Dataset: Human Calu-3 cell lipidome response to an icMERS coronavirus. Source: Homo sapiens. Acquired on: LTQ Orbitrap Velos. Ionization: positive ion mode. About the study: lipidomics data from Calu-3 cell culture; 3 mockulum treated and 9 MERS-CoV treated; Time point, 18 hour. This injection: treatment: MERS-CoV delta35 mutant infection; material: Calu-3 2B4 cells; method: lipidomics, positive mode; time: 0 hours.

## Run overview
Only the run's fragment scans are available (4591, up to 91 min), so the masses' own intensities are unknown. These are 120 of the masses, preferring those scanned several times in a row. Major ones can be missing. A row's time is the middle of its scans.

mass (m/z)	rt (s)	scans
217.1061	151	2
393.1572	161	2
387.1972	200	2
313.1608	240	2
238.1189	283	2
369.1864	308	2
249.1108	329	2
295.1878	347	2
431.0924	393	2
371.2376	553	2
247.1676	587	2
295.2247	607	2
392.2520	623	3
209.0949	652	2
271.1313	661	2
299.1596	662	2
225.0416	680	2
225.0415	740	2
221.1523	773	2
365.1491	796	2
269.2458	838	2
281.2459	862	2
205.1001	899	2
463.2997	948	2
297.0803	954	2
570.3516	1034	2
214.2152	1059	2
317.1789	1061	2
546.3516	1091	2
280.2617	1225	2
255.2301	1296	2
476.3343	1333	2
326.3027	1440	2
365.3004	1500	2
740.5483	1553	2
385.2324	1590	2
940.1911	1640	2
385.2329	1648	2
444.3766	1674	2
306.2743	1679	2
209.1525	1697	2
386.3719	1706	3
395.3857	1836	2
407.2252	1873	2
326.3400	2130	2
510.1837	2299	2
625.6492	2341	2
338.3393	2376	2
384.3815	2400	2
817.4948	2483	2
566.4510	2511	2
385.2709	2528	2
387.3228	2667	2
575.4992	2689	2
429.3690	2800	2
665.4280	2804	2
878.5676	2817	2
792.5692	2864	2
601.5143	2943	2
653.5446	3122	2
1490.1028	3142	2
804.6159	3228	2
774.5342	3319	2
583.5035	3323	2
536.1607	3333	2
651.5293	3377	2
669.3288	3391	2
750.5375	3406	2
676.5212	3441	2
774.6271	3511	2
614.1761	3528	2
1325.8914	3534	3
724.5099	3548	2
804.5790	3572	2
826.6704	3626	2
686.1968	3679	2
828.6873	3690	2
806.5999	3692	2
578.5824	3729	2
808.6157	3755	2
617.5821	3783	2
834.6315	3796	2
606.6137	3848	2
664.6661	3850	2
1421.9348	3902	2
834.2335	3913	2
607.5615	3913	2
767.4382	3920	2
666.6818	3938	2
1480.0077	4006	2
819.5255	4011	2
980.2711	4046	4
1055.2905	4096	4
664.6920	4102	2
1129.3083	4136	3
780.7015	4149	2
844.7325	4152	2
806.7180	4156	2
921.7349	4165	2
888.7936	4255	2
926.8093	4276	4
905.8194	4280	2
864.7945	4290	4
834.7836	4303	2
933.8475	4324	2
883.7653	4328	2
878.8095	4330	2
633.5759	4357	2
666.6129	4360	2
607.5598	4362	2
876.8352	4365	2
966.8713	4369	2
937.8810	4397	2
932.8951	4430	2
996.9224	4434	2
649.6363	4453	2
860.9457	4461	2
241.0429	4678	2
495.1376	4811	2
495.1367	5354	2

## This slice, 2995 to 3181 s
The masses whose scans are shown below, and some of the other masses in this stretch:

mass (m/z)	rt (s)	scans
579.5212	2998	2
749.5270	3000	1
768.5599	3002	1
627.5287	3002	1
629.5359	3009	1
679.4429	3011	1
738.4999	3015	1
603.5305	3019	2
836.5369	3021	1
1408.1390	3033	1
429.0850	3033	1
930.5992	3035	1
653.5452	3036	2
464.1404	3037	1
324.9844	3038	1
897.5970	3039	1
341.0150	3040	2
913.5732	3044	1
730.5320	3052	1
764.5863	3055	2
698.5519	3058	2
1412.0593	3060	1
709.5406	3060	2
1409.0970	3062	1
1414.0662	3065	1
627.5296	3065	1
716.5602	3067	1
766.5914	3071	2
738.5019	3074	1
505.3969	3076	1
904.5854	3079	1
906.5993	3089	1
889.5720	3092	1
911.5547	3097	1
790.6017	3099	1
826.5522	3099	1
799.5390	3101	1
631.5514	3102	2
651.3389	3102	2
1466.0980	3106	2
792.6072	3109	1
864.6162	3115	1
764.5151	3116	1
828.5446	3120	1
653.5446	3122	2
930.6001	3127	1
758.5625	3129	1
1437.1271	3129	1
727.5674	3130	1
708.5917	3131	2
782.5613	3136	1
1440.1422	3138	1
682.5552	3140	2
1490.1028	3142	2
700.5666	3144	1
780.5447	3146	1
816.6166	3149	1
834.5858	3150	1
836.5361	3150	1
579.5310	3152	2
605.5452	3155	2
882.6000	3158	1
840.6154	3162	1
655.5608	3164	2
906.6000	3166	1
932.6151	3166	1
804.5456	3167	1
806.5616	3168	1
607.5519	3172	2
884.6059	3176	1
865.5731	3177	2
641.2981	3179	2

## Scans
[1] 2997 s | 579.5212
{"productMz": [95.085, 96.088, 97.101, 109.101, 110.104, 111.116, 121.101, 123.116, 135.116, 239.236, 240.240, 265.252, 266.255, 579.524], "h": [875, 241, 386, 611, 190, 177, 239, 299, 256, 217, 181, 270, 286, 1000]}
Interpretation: By mass alone: 135.116 C10H15+, 123.116 C9H15+, 121.101 C9H13+, 111.116 C8H15+, 109.101 C8H13+, 97.101 C7H13+, 95.085 C7H11+. Candidate ion formulas, none certain: C39H67N2O+, score 0.14. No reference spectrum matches.

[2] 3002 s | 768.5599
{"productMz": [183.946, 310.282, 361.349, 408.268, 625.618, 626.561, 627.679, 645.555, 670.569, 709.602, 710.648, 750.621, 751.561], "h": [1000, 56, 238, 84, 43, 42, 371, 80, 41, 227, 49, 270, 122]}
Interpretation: Ion formula probably C40H81NO10P+. What was isolated is the M+2 isotope of that ion.

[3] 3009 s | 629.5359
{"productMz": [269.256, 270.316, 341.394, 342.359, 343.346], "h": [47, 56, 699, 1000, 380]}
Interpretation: Ion formula probably C41H71O4+. What was isolated is the M+2 isotope of that ion.

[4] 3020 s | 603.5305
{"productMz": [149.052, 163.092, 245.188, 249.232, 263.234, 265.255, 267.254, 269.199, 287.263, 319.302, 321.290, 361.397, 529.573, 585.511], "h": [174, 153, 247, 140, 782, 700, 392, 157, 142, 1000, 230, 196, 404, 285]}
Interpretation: Ion formula probably C39H71O4+.

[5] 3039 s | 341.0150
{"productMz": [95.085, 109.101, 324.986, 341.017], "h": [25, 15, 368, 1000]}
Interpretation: By mass alone: 95.085 C7H11+. Candidate ion formulas, none certain: C10H13O11S+, score 0.50. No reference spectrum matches.

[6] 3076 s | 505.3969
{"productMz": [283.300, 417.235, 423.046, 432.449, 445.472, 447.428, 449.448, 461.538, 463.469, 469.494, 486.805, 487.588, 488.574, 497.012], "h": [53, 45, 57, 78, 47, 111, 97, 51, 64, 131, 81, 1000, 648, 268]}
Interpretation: The ion is C30H53N2O4+. This scan alone may not settle the call. Some main peaks are unassigned, so the spectrum may be mixed.

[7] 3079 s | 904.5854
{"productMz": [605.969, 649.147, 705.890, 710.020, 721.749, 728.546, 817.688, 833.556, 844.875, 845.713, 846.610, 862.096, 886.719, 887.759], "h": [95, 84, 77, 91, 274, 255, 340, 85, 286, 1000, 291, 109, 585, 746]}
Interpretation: Ion formula probably C47H87NO13P+. Some main peaks are unassigned, so the spectrum may be mixed.

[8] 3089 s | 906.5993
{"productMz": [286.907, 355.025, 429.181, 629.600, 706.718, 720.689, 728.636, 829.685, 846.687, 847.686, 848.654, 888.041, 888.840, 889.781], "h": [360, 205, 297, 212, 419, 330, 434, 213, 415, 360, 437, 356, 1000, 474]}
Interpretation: Ion formula probably C47H89NO13P+. This scan alone may not settle the call. Some main peaks are unassigned, so the spectrum may be mixed.

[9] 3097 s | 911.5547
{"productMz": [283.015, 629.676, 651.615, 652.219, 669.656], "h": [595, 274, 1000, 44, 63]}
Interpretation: Ion formula probably C47H85NaO13P+.

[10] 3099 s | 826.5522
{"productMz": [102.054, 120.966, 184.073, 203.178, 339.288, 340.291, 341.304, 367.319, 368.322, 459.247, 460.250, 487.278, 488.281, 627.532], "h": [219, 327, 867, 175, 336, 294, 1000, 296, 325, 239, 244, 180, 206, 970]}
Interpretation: Likely formula C45H80NO10P ([M+H]+, ion C45H81NO10P+). Confidence 0.87.
Peaks: 627.532: C41H71O4+ loss of C4H10NO6P; 487.278: C25H44O7P+; 459.247: C23H40O7P+; 367.319: C23H43O3+; 341.304: C21H41O3+; 339.288: C21H39O3+; 203.178: C15H23+; 184.073: C5H15NO4P+; 102.054: C4H8NO2+
Ranked candidates for C45H80NO10P [M+H]+: 0.14 CCCCCC=CCC=CCC=CCC=CCCCC(=O)OC(COC(=O)CCCCCCCCCCCCCCCCC)COP(=O)(O)OCCNCC(=O)O; 0.86 none of these

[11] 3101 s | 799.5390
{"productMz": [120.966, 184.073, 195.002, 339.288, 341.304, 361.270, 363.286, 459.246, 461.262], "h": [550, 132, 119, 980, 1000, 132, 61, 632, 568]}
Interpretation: Ion formula probably C42H81NaO10P+.
Peaks: 461.262: C21H43NaO7P+; 459.246: C21H41NaO7P+; 363.286: C21H40NaO3+; 361.270: C21H38NaO3+; 341.304: C21H41O3+; 339.288: C21H39O3+; 195.002: C3H9NaO6P+

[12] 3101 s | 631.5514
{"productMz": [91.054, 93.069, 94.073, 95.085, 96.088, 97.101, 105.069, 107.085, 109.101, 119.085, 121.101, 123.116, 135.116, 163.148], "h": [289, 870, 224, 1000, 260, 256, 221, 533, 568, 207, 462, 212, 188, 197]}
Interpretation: By mass alone: 163.148 C12H19+, 135.116 C10H15+, 123.116 C9H15+, 121.101 C9H13+, 119.085 C9H11+, 109.101 C8H13+, 107.085 C8H11+, 105.069 C8H9+, 97.101 C7H13+, 95.085 C7H11+, 93.069 C7H9+, 91.054 C7H7+. Often a marker: 91.054 (benzyl or tropylium); isomers are possible. Candidate ion formulas, none certain: C43H71N2O+, score 0.38. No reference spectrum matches.

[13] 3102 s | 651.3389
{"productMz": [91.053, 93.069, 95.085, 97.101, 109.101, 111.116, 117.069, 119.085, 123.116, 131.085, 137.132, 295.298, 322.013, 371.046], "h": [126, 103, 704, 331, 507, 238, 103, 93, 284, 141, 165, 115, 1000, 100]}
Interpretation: By mass alone: 137.132 C10H17+, 131.085 C10H11+, 123.116 C9H15+, 119.085 C9H11+, 117.069 C9H9+, 111.116 C8H15+, 109.101 C8H13+, 97.101 C7H13+, 95.085 C7H11+, 93.069 C7H9+, 91.053 C7H7+. Candidate ion formulas, none certain: C40H47N2O6+, score 0.16. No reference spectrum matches.

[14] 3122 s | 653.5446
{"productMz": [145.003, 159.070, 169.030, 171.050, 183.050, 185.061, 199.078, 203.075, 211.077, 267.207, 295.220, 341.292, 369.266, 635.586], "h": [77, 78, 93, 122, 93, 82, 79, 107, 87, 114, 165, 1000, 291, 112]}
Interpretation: The ion is C43H73O4+. This scan alone may not settle the call. Some main peaks are unassigned, so the spectrum may be mixed.

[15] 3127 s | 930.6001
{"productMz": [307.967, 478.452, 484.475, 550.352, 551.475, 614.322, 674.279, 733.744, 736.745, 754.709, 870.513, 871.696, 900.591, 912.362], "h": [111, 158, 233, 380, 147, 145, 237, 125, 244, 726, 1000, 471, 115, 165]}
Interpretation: Ion formula probably C49H89NO13P+. Some main peaks are unassigned, so the spectrum may be mixed.

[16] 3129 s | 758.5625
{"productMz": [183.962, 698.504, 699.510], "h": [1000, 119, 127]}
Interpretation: The ion is C42H81NO8P+. This scan alone may not settle the call. Some main peaks are unassigned, so the spectrum may be mixed.

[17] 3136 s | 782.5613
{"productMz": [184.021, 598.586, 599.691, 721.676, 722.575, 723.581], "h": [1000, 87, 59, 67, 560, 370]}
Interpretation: Ion formula probably C44H81NO8P+. This scan alone may not settle the call.

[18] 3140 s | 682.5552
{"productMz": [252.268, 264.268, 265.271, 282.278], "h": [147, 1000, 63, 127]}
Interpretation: Likely the lipid HexCer 34:1;O2 (C40H77NO8, [M+H-H2O]+). Confidence 0.80.
Peaks: 282.278: C18H36NO+; 264.268: C18H34N+; 252.268: C17H34N+

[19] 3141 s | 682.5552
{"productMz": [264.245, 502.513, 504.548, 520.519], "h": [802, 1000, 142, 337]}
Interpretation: Likely inorganic or metal-containing ion. Confidence 0.80.

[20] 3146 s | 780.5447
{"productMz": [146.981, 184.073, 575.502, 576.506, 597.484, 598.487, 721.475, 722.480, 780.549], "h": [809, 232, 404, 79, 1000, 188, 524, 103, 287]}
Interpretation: A weak lead: PC 34:2, C42H80NO8P, [M+Na]+. Confidence 0.60.
Peaks: 780.549: C42H80NNaO8P+ precursor; 721.475: C39H71NaO8P+ loss of C3H9N; 575.502: C37H67O4+; 146.981: C2H5NaO4P+

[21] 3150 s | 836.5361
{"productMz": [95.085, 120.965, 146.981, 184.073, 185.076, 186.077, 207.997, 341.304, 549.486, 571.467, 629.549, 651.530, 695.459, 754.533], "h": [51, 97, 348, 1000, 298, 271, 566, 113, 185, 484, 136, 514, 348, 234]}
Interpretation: Likely the lipid PS 40:6 (C46H78NO10P, [M+H]+).

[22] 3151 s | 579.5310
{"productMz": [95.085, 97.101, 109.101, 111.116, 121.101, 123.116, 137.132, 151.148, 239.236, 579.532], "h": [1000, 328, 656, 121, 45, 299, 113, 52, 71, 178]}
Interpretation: Ion formula probably C37H71O4+.
Peaks: 579.532: C37H71O4+ precursor; 239.236: C16H31O+; 151.148: C11H19+; 137.132: C10H17+; 123.116: C9H15+; 121.101: C9H13+; 111.116: C8H15+; 109.101: C8H13+; 97.101: C7H13+; 95.085: C7H11+

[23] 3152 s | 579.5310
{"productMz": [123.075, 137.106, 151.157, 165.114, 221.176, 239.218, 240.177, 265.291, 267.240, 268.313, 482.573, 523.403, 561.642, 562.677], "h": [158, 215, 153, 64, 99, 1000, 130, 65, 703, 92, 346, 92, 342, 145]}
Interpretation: The ion is C37H71O4+. This scan alone may not settle the call.

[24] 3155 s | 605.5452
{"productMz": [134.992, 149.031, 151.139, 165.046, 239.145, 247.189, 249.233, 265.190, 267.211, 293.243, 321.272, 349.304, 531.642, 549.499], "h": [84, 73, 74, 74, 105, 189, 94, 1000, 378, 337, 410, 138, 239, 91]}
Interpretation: Ion formula probably C39H73O4+. This scan alone may not settle the call.

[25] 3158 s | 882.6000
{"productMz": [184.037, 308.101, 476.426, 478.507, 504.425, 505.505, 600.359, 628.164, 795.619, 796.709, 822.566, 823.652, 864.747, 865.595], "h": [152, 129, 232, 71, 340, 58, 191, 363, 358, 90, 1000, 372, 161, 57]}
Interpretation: Ion formula probably C45H89NO13P+. Another ion of the same compound would help confirm this.

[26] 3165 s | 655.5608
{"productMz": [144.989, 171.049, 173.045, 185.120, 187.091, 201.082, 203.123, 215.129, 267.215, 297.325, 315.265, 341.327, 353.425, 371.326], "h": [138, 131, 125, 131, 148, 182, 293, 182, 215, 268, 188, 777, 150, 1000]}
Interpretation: The ion is C43H75O4+. This scan alone may not settle the call. Some main peaks are unassigned, so the spectrum may be mixed.

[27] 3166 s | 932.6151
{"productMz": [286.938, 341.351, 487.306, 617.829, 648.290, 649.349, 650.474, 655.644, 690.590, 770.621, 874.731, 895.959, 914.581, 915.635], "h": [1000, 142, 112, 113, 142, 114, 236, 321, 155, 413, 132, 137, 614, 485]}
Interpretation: Ion formula probably C49H91NO13P+. This scan alone may not settle the call.

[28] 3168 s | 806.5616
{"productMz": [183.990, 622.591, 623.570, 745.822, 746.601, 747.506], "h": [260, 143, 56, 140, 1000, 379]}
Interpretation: Ion formula probably C46H81NO8P+. This scan alone may not settle the call. Some main peaks are unassigned, so the spectrum may be mixed.

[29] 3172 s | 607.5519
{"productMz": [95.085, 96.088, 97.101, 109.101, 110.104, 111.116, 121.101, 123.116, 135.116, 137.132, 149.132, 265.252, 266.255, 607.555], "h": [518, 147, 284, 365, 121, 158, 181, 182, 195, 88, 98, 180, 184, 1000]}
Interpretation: By mass alone: 149.132 C11H17+, 137.132 C10H17+, 135.116 C10H15+, 123.116 C9H15+, 121.101 C9H13+, 111.116 C8H15+, 109.101 C8H13+, 97.101 C7H13+, 95.085 C7H11+. Candidate ion formulas, none certain: C41H71N2O+, score 0.34. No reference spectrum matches.

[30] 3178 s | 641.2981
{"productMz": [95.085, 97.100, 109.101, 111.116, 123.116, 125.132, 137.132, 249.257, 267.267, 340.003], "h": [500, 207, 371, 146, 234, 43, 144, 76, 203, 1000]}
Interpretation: By mass alone: 137.132 C10H17+, 123.116 C9H15+, 111.116 C8H15+, 109.101 C8H13+, 97.100 C7H13+, 95.085 C7H11+. No confident formula. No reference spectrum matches.

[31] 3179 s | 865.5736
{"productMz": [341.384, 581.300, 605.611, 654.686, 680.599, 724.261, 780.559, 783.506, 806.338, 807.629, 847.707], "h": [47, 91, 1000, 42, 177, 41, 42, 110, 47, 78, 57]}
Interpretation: Likely the lipid PI 36:1 (C45H85O13P, [M+H]+). Another ion of the same compound would help confirm this. Confidence 0.74.

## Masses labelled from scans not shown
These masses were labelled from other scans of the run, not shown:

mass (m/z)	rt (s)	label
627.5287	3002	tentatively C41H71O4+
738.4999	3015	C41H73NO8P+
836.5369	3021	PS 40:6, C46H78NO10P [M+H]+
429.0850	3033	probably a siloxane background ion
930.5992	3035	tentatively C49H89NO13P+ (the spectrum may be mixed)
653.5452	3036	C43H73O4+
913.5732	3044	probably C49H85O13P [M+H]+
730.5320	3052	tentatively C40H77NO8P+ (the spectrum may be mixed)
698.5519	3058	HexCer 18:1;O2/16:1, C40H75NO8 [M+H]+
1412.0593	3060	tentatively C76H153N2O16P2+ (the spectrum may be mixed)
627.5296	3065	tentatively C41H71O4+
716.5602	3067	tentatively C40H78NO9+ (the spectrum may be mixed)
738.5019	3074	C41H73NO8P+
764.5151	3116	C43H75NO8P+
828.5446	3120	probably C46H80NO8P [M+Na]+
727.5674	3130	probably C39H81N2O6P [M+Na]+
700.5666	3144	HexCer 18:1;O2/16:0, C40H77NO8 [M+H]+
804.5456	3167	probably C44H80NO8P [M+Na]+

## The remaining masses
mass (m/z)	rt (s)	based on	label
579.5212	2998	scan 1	unknown
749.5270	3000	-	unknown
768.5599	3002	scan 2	perhaps an isotope peak of C40H81NO10P+
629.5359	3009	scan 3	perhaps an isotope peak of C41H71O4+
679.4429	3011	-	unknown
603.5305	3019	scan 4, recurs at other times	tentatively C39H71O4+ (perhaps background, or a peak's tail)
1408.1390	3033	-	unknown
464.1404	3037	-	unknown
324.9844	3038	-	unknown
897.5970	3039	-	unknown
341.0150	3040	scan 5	unknown
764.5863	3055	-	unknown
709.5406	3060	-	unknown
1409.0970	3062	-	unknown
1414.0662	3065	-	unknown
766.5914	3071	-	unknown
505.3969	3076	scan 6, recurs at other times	probably C30H53N2O4+ (the spectrum may be mixed) (perhaps background, or a peak's tail)
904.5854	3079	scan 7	tentatively C47H87NO13P+ (the spectrum may be mixed)
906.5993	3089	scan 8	tentatively C47H89NO13P+ (the spectrum may be mixed)
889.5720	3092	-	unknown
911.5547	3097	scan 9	tentatively C47H85NaO13P+
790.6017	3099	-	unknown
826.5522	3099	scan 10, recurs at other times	probably C45H80NO10P [M+H]+ (perhaps background, or a peak's tail)
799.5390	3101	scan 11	tentatively C42H81NaO10P+
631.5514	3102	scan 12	unknown
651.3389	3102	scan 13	unknown
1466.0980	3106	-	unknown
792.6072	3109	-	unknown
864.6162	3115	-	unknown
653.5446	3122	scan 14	probably C43H73O4+ (the spectrum may be mixed)
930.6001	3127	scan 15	tentatively C49H89NO13P+ (the spectrum may be mixed)
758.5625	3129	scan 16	probably C42H81NO8P+ (the spectrum may be mixed)
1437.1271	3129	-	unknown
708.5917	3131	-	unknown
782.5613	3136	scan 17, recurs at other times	tentatively C44H81NO8P+ (perhaps background, or a peak's tail)
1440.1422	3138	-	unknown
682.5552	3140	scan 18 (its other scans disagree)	likely HexCer 34:1;O2, C40H77NO8 [M+H-H2O]+
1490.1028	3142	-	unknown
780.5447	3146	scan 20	tentatively PC 34:2, C42H80NO8P [M+Na]+
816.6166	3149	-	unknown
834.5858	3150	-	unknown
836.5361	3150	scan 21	likely PS 40:6, C46H78NO10P [M+H]+
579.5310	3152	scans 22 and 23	tentatively C37H71O4+
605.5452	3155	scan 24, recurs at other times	tentatively C39H73O4+ (perhaps background, or a peak's tail)
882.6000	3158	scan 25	tentatively C45H89NO13P+
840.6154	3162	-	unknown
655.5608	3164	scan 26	probably C43H75O4+ (the spectrum may be mixed)
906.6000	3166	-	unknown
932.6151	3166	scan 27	tentatively C49H91NO13P+
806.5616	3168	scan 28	tentatively C46H81NO8P+ (the spectrum may be mixed)
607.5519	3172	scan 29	unknown
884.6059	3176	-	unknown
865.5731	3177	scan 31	likely PI 36:1, C45H85O13P [M+H]+
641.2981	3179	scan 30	unknown